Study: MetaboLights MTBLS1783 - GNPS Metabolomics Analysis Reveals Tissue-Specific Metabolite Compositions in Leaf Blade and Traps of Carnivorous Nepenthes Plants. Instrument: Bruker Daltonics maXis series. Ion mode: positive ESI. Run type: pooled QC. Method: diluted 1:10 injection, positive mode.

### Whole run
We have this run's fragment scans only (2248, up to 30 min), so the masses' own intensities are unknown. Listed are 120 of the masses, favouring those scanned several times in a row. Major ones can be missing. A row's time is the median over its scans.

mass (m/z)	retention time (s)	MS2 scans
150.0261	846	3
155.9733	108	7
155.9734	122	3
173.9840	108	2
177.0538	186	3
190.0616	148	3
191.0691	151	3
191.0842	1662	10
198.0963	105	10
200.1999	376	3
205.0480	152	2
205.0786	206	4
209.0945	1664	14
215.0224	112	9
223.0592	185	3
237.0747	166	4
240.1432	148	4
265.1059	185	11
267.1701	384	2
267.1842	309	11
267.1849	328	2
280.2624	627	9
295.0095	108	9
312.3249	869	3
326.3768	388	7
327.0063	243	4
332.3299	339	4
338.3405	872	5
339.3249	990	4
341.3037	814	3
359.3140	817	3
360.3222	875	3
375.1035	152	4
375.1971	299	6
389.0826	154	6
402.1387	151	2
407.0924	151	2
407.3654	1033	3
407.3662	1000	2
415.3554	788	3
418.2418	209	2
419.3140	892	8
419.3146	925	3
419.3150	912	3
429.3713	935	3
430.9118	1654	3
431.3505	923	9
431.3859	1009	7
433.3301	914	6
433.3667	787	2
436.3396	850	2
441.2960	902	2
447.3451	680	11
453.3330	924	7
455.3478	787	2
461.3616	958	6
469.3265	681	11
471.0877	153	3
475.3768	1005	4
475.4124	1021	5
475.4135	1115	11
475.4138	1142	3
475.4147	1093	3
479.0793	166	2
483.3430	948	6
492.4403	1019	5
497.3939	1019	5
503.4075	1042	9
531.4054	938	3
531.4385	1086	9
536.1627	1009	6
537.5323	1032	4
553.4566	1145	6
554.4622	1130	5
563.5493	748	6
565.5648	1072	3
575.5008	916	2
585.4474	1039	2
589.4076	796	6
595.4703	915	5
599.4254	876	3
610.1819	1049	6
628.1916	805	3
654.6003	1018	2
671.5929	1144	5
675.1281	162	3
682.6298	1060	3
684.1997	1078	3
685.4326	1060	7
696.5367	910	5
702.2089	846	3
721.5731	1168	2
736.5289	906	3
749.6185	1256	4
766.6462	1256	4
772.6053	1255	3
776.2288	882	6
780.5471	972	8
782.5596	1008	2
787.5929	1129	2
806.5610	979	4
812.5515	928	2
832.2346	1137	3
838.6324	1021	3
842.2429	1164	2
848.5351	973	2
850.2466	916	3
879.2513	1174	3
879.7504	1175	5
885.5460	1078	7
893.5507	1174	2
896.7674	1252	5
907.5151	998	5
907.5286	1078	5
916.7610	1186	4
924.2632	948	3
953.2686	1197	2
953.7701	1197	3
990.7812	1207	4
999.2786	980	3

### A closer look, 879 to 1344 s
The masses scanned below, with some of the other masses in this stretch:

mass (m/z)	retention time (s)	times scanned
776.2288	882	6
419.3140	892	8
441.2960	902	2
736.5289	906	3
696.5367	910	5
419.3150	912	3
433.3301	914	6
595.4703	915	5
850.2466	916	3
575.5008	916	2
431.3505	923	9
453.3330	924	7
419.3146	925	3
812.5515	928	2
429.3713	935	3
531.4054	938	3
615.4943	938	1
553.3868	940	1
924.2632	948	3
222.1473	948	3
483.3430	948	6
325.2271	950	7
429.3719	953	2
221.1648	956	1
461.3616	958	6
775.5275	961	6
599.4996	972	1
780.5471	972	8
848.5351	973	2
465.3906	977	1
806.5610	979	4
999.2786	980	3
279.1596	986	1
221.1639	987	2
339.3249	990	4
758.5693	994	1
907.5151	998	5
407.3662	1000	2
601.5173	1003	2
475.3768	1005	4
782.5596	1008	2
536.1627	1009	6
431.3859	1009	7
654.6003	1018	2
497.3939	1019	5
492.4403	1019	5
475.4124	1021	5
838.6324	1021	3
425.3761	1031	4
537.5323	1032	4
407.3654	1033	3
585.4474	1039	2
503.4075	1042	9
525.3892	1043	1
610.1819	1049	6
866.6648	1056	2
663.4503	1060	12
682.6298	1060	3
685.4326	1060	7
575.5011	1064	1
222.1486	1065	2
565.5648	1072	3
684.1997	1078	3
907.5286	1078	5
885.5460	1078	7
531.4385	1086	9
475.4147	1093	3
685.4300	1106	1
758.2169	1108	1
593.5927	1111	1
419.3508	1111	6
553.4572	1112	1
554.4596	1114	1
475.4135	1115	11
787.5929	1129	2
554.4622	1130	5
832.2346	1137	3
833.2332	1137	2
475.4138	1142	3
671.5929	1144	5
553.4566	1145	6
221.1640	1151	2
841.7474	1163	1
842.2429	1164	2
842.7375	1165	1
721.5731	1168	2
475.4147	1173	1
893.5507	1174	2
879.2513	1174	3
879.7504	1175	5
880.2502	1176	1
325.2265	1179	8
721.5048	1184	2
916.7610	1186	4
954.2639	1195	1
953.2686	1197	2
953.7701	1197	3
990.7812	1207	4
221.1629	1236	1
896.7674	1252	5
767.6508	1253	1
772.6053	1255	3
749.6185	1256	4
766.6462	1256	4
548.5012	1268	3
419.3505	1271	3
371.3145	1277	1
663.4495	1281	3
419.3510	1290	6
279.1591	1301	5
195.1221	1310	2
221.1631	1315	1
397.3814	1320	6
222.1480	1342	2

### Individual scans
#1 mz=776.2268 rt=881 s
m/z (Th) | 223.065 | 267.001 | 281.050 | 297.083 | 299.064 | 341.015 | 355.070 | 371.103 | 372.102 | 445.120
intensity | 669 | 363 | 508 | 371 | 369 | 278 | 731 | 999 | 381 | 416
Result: No annotation.

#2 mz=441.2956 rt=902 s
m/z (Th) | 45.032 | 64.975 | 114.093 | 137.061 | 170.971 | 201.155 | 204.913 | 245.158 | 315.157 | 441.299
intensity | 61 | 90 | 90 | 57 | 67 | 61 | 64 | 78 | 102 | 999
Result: Ion formula probably C26H42NaO4+.

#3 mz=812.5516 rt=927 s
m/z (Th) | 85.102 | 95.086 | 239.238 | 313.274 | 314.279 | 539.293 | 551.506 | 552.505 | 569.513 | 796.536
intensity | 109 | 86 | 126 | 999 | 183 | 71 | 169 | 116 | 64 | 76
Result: Fragments are those of a sulfoquinovosyldiacylglycerol. Mass fits SQDG 16:0_16:0, C41H78O12S, as [M+NH4]+.
Peak formulas, by exact mass:
- 85.102 C6H13+
- 95.086 C7H11+
- 313.274 C19H37O3+
- 551.506 C38H65NO+•

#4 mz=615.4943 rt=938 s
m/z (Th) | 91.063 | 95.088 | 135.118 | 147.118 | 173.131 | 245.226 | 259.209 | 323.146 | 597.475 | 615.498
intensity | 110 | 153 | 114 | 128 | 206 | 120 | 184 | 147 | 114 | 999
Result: Ion formula probably C39H67O5+.

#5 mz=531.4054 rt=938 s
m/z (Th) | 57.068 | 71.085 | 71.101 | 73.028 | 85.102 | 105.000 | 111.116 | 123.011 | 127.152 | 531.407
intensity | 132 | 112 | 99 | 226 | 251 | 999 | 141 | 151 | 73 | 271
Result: Ion C30H59O5S+, likely [M+H]+ of C30H58O5S; structure open. Class: Carboxylic acids and derivatives.
Ranked candidates for C30H58O5S [M+H]+:
- 21% Didodecyl 3,3'-sulphinylbispropionate, CCCCCCCCCCCCOC(=O)CC[S+]([O-])CCC(=O)OCCCCCCCCCCCC
- 8% CCCCCCCCCCCCOC(=O)CCSCCC(=O)OCCCCCCC(O)CCCCC
- 71% not listed
Peak formulas, by exact mass:
- 71.085 C5H11+
- 73.028 C3H5O2+
- 85.102 C6H13+
- 105.000 C3H5O2S+
- 111.116 C8H15+
- 123.011 C3H7O3S+
- 531.407 C30H59O5S+ (precursor)

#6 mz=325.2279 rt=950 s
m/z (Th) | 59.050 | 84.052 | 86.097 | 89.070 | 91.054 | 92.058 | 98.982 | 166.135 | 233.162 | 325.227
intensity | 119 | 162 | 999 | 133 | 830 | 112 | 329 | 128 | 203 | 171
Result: Low-mass fragments fit 91.054 C7H7+, 89.070 C3H9N2O+, 59.050 C3H7O+. Often a marker: 91.054 (benzyl or tropylium); isomers are possible.

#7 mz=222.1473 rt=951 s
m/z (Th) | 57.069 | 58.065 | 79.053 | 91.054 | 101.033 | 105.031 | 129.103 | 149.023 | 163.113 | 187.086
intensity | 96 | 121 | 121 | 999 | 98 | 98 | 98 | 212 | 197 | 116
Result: Ion formula probably C13H20NO2+.
Peak formulas, by exact mass:
- 58.065 C3H8N+ loss of C10H12O2
- 91.054 C7H7+ loss of C6H13NO2

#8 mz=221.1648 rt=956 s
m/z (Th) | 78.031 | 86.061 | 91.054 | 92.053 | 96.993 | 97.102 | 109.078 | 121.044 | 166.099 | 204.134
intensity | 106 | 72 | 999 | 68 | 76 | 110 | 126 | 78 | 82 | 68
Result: Ion C13H21N2O+, likely [M+H]+ of C13H20N2O; structure open. A better scan would help confirm this.
Ranked candidates for C13H20N2O [M+H]+:
- 14% CC(=O)NCCCCNCc1ccccc1 (in silico)
- 86% not listed
Peak formulas, by exact mass:
- 86.061 C4H8NO+ loss of C9H13N
- 91.054 C7H7+ loss of C6H14N2O
- 97.102 C7H13+ loss of C6H8N2O

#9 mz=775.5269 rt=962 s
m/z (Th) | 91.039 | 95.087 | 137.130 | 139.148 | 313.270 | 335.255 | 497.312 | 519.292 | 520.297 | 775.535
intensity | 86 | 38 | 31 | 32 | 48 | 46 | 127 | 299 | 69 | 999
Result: Low-mass fragments fit 139.148 C10H19+, 91.039 C3H7O3+.

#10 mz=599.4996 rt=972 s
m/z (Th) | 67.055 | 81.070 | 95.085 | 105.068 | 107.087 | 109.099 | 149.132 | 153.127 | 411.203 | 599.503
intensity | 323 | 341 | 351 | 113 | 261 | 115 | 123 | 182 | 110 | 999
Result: Ion formula probably C39H67O4+.

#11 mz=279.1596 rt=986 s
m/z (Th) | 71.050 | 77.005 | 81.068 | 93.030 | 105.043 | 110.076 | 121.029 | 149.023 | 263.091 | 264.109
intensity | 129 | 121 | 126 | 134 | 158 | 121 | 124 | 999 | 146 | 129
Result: Low-mass fragments fit 71.050 C4H7O+.

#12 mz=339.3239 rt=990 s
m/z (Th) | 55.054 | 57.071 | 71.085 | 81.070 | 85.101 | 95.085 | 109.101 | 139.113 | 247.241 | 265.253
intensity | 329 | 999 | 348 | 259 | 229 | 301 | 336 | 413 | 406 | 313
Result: Low-mass fragments fit 139.113 C9H15O+, 109.101 C8H13+, 85.101 C6H13+, 81.070 C6H9+, 71.085 C5H11+, 55.054 C4H7+.

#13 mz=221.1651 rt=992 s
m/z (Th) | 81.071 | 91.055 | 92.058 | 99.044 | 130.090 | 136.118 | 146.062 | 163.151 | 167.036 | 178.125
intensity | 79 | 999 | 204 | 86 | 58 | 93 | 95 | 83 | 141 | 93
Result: Low-mass fragments fit 91.055 C7H7+, 81.071 C6H9+. Often a marker: 91.055 (benzyl or tropylium); isomers are possible.

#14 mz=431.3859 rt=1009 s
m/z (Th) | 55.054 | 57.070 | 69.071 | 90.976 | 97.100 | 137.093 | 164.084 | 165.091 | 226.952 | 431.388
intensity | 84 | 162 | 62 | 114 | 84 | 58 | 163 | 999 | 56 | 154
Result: Composition C29H51O2+; not identified further.
Peak formulas, by exact mass:
- 55.054 C4H7+
- 57.070 C4H9+
- 97.100 C7H13+
- 165.091 C10H13O2+
- 431.388 C29H51O2+ (precursor)

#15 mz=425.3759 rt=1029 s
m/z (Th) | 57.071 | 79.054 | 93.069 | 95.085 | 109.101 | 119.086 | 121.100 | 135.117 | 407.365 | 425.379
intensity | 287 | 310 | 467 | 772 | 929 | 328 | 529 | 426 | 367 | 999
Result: Composition C30H49O+; not identified further. Class: Prenol lipids.
Peak formulas, by exact mass:
- 57.071 C4H9+
- 79.054 C6H7+
- 93.069 C7H9+
- 95.085 C7H11+
- 109.101 C8H13+
- 119.086 C9H11+
- 135.117 C10H15+
- 425.379 C30H49O+ (precursor)

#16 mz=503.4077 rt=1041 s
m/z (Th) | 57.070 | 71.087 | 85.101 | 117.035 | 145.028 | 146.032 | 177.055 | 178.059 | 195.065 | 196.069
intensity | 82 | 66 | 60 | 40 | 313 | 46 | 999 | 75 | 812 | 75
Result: Composition C32H55O4+; not identified further.
Peak formulas, by exact mass:
- 57.070 C4H9+
- 71.087 C5H11+
- 85.101 C6H13+
- 145.028 C9H5O2+
- 177.055 C10H9O3+
- 195.065 C10H11O4+

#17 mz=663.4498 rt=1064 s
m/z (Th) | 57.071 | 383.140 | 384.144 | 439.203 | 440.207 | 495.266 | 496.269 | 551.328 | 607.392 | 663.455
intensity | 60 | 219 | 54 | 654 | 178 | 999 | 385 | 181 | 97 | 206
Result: C42H63O4P, seen as [M+H]+. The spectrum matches Tris(2,4-di-tert-butylphenyl)phosphate, CC(C)(C)c1ccc(OP(=O)(Oc2ccc(C(C)(C)C)cc2C(C)(C)C)Oc2ccc(C(C)(C)C)cc2C(C)(C)C)c(C(C)(C)C)c1 (MSI level 2).
Peak formulas, by exact mass:
- 383.140 C22H24O4P+
- 439.203 C26H32O4P+
- 495.266 C30H40O4P+ loss of C12H24
- 551.328 C34H48O4P+ loss of C8H16
- 607.392 C38H56O4P+ loss of C4H8
- 663.455 C42H64O4P+ (precursor)

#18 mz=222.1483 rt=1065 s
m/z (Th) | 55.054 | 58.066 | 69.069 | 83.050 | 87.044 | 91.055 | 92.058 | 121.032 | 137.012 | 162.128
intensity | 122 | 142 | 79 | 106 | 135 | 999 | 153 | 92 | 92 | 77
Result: Ion formula probably C13H20NO2+.
Peak formulas, by exact mass:
- 55.054 C4H7+ loss of C9H13NO2
- 58.066 C3H8N+ loss of C10H12O2
- 69.069 C5H9+ loss of C8H11NO2
- 83.050 C5H7O+ loss of C8H13NO
- 87.044 C4H7O2+ loss of C9H13N
- 91.055 C7H7+ loss of C6H13NO2
- 162.128 C11H16N+ loss of C2H4O2

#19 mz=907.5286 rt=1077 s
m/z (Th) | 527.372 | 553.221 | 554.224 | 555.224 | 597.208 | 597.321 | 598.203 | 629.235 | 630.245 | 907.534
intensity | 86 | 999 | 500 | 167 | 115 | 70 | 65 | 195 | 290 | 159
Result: Ion formula probably C55H72N4NaO6+. Class: Tetrapyrroles and derivatives.
Ranked candidates for C55H72N4O6 [M+Na]+:
- 23% Pheophytin-b, C=Cc1c(C)c2cc3nc(c4c5[nH]c(cc6nc(cc1[nH]2)C(C=O)=C6CC)c(C)c5C(=O)C4C(=O)OC)C(CCC(=O)OCC=C(C)CCCC(C)CCCC(C)CCCC(C)C)C3C
- 4% C=CC1=C(C)C2=NC1=CC1=NC(=CC3=NC4=C(C5=NC(=C2)C(C)C5CC(O)C(=O)OCC=C(C)CCCC(C)CCCC(C)CCCC(C)C)C(C(=O)OC)C(=O)C4=C3C)C(CC)=C1C
- 73% not listed
Peak formulas, by exact mass:
- 553.221 C33H30N4NaO3+
- 554.224 C30H33N3NaO6+
- 629.235 C35H34N4NaO6+
- 907.534 C55H72N4NaO6+ (precursor)

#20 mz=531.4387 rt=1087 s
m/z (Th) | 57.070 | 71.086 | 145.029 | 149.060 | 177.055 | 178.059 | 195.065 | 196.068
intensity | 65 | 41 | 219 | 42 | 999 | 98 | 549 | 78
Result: Composition C34H59O4+; not identified further. Class: Cinnamic acids and derivatives.
Peak formulas, by exact mass:
- 57.070 C4H9+
- 71.086 C5H11+
- 145.029 C9H5O2+
- 149.060 C9H9O2+
- 177.055 C10H9O3+
- 195.065 C10H11O4+

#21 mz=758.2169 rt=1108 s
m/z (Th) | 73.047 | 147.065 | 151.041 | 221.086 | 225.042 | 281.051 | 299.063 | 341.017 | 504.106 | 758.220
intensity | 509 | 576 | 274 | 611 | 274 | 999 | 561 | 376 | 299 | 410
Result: Unknown.

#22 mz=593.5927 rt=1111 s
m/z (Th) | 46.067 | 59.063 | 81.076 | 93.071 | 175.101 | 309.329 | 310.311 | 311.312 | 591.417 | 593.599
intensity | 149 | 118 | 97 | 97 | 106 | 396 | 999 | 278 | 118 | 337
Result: Ion formula probably C38H77N2O2+. A better scan would help confirm this.

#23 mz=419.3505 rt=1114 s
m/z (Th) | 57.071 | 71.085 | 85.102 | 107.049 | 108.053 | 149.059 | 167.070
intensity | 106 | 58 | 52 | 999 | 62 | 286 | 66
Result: Composition C27H47O3+; not identified further. Class: Fatty Acyls.
Peak formulas, by exact mass:
- 57.071 C4H9+
- 71.085 C5H11+
- 107.049 C7H7O+
- 149.059 C9H9O2+
- 167.070 C9H11O3+

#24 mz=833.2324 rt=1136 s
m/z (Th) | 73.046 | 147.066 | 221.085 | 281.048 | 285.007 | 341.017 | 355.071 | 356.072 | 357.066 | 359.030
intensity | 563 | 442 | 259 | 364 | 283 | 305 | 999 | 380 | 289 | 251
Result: Unassigned.

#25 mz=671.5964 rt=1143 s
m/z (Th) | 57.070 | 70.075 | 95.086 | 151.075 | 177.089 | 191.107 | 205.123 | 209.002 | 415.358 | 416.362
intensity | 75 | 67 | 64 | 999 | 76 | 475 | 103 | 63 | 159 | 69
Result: Ion formula probably C44H79O4+.
Peak formulas, by exact mass:
- 57.070 C4H9+
- 95.086 C7H11+
- 151.075 C9H11O2+
- 191.107 C12H15O2+
- 205.123 C13H17O2+
- 415.358 C28H47O2+

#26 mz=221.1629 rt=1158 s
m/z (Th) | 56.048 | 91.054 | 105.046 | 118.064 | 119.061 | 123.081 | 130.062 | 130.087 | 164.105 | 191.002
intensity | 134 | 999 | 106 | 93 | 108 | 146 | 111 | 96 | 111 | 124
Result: Ion formula probably C13H21N2O+. A better scan would help confirm this.
Peak formulas, by exact mass:
- 91.054 C7H7+ loss of C6H14N2O
- 119.061 C7H7N2+ loss of C6H14O
- 123.081 C8H11O+ loss of C5H10N2

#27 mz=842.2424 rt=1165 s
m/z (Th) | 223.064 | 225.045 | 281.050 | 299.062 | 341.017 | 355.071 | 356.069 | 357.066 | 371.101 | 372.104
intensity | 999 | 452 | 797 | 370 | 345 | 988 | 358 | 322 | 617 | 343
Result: Unknown.

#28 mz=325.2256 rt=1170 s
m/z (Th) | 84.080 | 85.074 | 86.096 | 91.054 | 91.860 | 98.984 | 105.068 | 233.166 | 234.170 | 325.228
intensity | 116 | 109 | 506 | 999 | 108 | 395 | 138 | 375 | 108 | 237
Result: Composition C21H29N2O+; not identified further. A better scan would help confirm this.
Peak formulas, by exact mass:
- 84.080 C5H10N+
- 86.096 C5H12N+
- 91.054 C7H7+
- 325.228 C21H29N2O+ (precursor)

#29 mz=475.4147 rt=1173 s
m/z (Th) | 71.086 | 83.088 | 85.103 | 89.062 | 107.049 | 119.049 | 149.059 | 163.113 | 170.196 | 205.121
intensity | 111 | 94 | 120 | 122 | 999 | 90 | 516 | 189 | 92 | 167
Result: Ion formula probably C31H55O3+. A better scan would help confirm this.
Ranked candidates for C31H54O3 [M+H]+:
- 44% octadecyl 3-(3-tert-butyl-4-hydroxyphenyl)propanoate, CCCCCCCCCCCCCCCCCCOC(=O)CCc1ccc(O)c(C(C)(C)C)c1
- 3% tetradecyl 3-(3,5-ditert-butyl-4-hydroxyphenyl)propanoate, CCCCCCCCCCCCCCOC(=O)CCc1cc(C(C)(C)C)c(O)c(C(C)(C)C)c1
- 53% not listed
Peak formulas, by exact mass:
- 71.086 C5H11+
- 107.049 C7H7O+
- 119.049 C8H7O+
- 163.113 C11H15O+

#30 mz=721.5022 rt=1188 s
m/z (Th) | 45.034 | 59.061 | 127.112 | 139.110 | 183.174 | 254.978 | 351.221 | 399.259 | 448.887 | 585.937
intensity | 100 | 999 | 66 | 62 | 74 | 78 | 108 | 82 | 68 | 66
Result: Low-mass fragments fit 127.112 C8H15O+, 59.061 C2H7N2+.

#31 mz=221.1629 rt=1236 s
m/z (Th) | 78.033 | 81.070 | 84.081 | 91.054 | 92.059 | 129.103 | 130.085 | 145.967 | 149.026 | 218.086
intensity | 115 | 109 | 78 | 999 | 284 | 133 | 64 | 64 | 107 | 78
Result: Ion C13H21N2O+, likely [M+H]+ of C13H20N2O; structure open. A better scan would help confirm this.
Peak formulas, by exact mass:
- 81.070 C6H9+ loss of C7H12N2O
- 84.081 C5H10N+ loss of C8H11NO
- 91.054 C7H7+ loss of C6H14N2O
- 129.103 C6H13N2O+ loss of C7H8

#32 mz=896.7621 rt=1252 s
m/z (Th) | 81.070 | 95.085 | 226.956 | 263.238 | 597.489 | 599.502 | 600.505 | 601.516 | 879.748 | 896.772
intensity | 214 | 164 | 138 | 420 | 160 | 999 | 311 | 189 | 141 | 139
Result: [M+NH4]+ of TG 54:6, C57H98O6 (rule-based lipid annotation). Only the total of carbons and double bonds is known.
Peak formulas, by exact mass:
- 81.070 C6H9+
- 95.085 C7H11+
- 263.238 C18H31O+
- 597.489 C39H65O4+
- 599.502 C39H67O4+
- 879.748 C57H99O6+ loss of NH3
- 896.772 C57H102NO6+ (precursor)

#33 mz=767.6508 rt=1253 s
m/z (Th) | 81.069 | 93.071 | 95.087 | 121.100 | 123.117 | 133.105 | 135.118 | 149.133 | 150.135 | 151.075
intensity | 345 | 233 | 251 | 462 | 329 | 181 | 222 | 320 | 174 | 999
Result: Ion formula probably C50H87O5+.

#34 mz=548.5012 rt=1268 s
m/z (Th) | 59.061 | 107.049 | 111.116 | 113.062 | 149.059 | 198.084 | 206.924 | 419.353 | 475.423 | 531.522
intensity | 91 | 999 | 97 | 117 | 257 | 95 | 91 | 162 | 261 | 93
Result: Ion formula probably C35H66NO3+.
Ranked candidates for C35H62O3 [M+NH4]+:
- 19% Irganox 1076, CCCCCCCCCCCCCCCCCCOC(=O)CCc1cc(C(C)(C)C)c(O)c(C(C)(C)C)c1
- 7% hexacosyl 3-(4-hydroxyphenyl)propanoate, CCCCCCCCCCCCCCCCCCCCCCCCCCOC(=O)CCc1ccc(O)cc1
- 74% not listed
Peak formulas, by exact mass:
- 107.049 C7H7O+
- 111.116 C8H15+
- 149.059 C9H9O2+
- 419.353 C27H47O3+ loss of C8H19N

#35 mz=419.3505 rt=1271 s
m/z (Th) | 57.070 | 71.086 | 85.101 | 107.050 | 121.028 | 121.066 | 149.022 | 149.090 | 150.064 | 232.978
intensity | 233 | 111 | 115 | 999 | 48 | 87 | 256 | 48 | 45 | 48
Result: Ion C27H47O3+, likely [M+H]+ of C27H46O3; structure open. A better scan would help confirm this.
Ranked candidates for C27H46O3 [M+H]+:
- 30% octadecyl 3-(4-hydroxyphenyl)propanoate, CCCCCCCCCCCCCCCCCCOC(=O)CCc1ccc(O)cc1
- 3% 3-(4-octadecoxyphenyl)propanoic acid, CCCCCCCCCCCCCCCCCCOc1ccc(CCC(=O)O)cc1
- 67% not listed
Peak formulas, by exact mass:
- 57.070 C4H9+
- 71.086 C5H11+
- 85.101 C6H13+
- 107.050 C7H7O+
- 121.028 C7H5O2+

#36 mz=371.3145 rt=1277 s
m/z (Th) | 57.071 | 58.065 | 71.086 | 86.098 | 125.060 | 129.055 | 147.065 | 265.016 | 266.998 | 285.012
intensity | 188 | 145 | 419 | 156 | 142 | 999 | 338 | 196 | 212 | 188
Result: Low-mass fragments fit 129.055 C6H9O3+, 125.060 C7H9O2+, 71.086 C5H11+, 58.065 C3H8N+.

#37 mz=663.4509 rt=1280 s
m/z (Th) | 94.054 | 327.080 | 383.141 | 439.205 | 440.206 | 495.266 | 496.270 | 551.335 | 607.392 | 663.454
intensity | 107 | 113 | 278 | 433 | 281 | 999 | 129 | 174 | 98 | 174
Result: No annotation.

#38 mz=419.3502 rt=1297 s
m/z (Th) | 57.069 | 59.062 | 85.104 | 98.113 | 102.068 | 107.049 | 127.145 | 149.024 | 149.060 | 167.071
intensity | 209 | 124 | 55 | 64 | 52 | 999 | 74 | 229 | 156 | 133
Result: Ion C27H47O3+, likely [M+H]+ of C27H46O3; structure open.
Ranked candidates for C27H46O3 [M+H]+:
- 34% octadecyl 3-(4-hydroxyphenyl)propanoate, CCCCCCCCCCCCCCCCCCOC(=O)CCc1ccc(O)cc1
- 4% 3-(4-octadecoxyphenyl)propanoic acid, CCCCCCCCCCCCCCCCCCOc1ccc(CCC(=O)O)cc1
- 62% not listed
Peak formulas, by exact mass:
- 57.069 C4H9+
- 107.049 C7H7O+
- 149.060 C9H9O2+
- 167.071 C9H11O3+

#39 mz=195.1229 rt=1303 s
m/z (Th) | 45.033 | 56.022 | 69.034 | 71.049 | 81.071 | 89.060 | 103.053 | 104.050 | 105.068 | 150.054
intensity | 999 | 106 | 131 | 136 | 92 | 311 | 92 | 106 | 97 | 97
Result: Low-mass fragments fit 104.050 C7H6N+, 89.060 C4H9O2+, 45.033 C2H5O+. Often a marker: 89.060 (polyethylene glycol unit); isomers are possible.

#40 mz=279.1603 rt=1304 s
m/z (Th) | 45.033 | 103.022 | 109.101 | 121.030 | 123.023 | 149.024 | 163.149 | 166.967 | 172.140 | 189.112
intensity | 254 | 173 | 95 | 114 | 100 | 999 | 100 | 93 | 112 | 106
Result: Low-mass fragments fit 109.101 C8H13+.

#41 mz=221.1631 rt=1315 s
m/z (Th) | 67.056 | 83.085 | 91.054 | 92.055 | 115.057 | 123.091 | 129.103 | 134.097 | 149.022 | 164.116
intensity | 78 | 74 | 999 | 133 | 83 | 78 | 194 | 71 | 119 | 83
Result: Ion formula probably C13H21N2O+. This spectrum alone may not be enough to confirm it.
Peak formulas, by exact mass:
- 83.085 C6H11+ loss of C7H10N2O
- 91.054 C7H7+ loss of C6H14N2O
- 129.103 C6H13N2O+ loss of C7H8
- 134.097 C9H12N+ loss of C4H9NO

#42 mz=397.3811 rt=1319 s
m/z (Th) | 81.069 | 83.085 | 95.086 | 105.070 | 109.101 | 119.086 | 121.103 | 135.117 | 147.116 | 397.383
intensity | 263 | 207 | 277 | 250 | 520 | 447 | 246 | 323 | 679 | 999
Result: Composition C29H49+; not identified further.
Ranked candidates for C29H48 [M+H]+:
- 9% C=C1C(C)CC(=CC=C2CCCC3(C)C2CCC3C(C)CCCC(C)C)CC1C
- 6% C=C1C(=CC=C2CCCC3(C)C2CCC3C(C)CCCC(C)C)CC(C)CC1C
- 85% not listed
Peak formulas, by exact mass:
- 81.069 C6H9+
- 83.085 C6H11+
- 95.086 C7H11+
- 105.070 C8H9+
- 109.101 C8H13+
- 119.086 C9H11+
- 135.117 C10H15+
- 147.116 C11H15+
- 397.383 C29H49+ (precursor)

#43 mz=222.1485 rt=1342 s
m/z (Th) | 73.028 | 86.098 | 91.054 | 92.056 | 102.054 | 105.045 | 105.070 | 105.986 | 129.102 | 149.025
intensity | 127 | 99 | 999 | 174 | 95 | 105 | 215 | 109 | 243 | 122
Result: Ion formula probably C13H20NO2+.
Peak formulas, by exact mass:
- 73.028 C3H5O2+ loss of C10H15N
- 91.054 C7H7+ loss of C6H13NO2
- 102.054 C4H8NO2+ loss of C9H12
- 105.070 C8H9+ loss of C5H11NO2

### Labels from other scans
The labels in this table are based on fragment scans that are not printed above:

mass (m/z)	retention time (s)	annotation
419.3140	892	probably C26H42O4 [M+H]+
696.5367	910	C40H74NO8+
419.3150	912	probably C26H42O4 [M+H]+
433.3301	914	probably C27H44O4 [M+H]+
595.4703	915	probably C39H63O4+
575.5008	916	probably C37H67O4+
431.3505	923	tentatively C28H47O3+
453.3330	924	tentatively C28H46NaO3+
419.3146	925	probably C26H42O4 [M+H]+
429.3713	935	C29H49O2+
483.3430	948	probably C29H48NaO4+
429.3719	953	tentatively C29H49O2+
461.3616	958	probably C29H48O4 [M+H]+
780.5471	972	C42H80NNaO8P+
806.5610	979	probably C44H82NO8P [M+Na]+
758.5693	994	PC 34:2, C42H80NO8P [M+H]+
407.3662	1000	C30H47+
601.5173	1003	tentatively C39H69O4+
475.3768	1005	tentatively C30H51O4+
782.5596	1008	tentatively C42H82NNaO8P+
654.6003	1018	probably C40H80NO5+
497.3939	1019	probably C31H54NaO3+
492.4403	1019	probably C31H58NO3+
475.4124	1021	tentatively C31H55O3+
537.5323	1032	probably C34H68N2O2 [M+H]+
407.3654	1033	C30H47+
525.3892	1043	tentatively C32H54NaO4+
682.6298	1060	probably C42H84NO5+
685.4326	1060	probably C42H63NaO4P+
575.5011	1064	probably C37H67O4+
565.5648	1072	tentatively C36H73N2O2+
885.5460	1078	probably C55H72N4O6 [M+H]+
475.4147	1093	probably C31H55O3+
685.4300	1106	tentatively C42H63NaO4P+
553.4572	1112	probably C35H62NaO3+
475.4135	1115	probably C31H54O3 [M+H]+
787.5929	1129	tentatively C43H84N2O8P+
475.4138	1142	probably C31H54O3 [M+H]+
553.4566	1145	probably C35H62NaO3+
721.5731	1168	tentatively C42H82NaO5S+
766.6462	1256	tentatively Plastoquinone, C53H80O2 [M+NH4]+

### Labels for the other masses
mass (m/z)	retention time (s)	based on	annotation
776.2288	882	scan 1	unknown
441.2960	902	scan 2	tentatively C26H42NaO4+
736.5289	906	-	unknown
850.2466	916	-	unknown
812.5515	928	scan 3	SQDG 16:0_16:0, C41H78O12S [M+NH4]+
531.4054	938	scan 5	probably C30H58O5S [M+H]+
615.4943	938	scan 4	tentatively C39H67O5+
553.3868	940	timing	probably [M+Na]+ of the molecule that gives 531.4054 (C30H58O5S)
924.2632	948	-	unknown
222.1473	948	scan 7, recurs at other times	tentatively C13H20NO2+ (perhaps background, or a peak's tail)
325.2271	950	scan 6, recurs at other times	unknown (perhaps background, or a peak's tail)
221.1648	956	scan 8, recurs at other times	probably C13H20N2O [M+H]+ (perhaps background, or a peak's tail)
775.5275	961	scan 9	unknown
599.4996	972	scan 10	tentatively C39H67O4+
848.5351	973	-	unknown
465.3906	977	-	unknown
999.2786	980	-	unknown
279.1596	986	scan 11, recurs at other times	unknown (perhaps background, or a peak's tail)
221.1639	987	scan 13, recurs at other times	unknown (perhaps background, or a peak's tail)
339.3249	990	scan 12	unknown
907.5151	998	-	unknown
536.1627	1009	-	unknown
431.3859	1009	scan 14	C29H51O2+
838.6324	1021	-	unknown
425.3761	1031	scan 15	C30H49O+
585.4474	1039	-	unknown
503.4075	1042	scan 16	C32H55O4+
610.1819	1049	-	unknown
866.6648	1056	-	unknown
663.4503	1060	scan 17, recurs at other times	putatively Tris(2,4-di-tert-butylphenyl)phosphate, C42H63O4P [M+H]+, usually a lab contaminant (perhaps background, or a peak's tail)
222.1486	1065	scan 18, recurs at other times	tentatively C13H20NO2+ (perhaps background, or a peak's tail)
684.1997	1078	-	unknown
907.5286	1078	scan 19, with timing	probably [M+Na]+ of the molecule that gives 885.5460 (C55H72N4O6)
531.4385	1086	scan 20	C34H59O4+
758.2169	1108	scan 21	unknown
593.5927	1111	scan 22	tentatively C38H77N2O2+
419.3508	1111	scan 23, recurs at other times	C27H47O3+ (perhaps background, or a peak's tail)
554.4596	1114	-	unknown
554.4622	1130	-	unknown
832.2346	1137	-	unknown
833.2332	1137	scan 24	unknown
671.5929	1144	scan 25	tentatively C44H79O4+
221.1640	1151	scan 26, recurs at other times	tentatively C13H21N2O+ (perhaps background, or a peak's tail)
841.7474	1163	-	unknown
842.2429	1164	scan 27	unknown
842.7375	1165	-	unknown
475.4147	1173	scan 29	tentatively C31H55O3+
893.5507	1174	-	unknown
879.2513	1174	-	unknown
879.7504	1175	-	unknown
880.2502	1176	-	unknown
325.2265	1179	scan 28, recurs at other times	probably C21H29N2O+ (perhaps background, or a peak's tail)
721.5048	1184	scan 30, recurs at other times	unknown (perhaps background, or a peak's tail)
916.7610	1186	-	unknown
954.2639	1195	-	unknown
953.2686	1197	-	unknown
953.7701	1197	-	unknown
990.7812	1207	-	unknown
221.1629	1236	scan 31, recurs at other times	probably C13H20N2O [M+H]+ (perhaps background, or a peak's tail)
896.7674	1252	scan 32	TG 54:6, C57H98O6 [M+NH4]+
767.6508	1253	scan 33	tentatively C50H87O5+
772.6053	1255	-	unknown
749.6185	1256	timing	probably [M+H]+ of the molecule that gives 766.6462 (tentatively Plastoquinone)
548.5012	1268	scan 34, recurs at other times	tentatively C35H66NO3+ (perhaps background, or a peak's tail)
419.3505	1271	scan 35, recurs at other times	probably C27H46O3 [M+H]+ (perhaps background, or a peak's tail)
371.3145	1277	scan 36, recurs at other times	unknown (perhaps background, or a peak's tail)
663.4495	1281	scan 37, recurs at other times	unknown (perhaps background, or a peak's tail)
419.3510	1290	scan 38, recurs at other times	probably C27H46O3 [M+H]+ (perhaps background, or a peak's tail)
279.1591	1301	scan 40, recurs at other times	unknown (perhaps background, or a peak's tail)
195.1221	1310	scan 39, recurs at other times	unknown (perhaps background, or a peak's tail)
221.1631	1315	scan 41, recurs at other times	tentatively C13H21N2O+ (perhaps background, or a peak's tail)
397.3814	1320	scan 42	C29H49+
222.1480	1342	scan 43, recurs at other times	tentatively C13H20NO2+ (perhaps background, or a peak's tail)

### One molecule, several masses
- At 938 s, 2 masses probably come from one molecule, C30H58O5S: 531.4054 [M+H]+ and 553.3868 [M+Na]+.
- At 1078 s, 2 masses probably come from one molecule, C55H72N4O6: 885.5460 [M+H]+ and 907.5286 [M+Na]+.
- At 1256 s, 2 masses probably come from one molecule, tentatively Plastoquinone (C53H80O2): 766.6462 [M+NH4]+ and 749.6185 [M+H]+.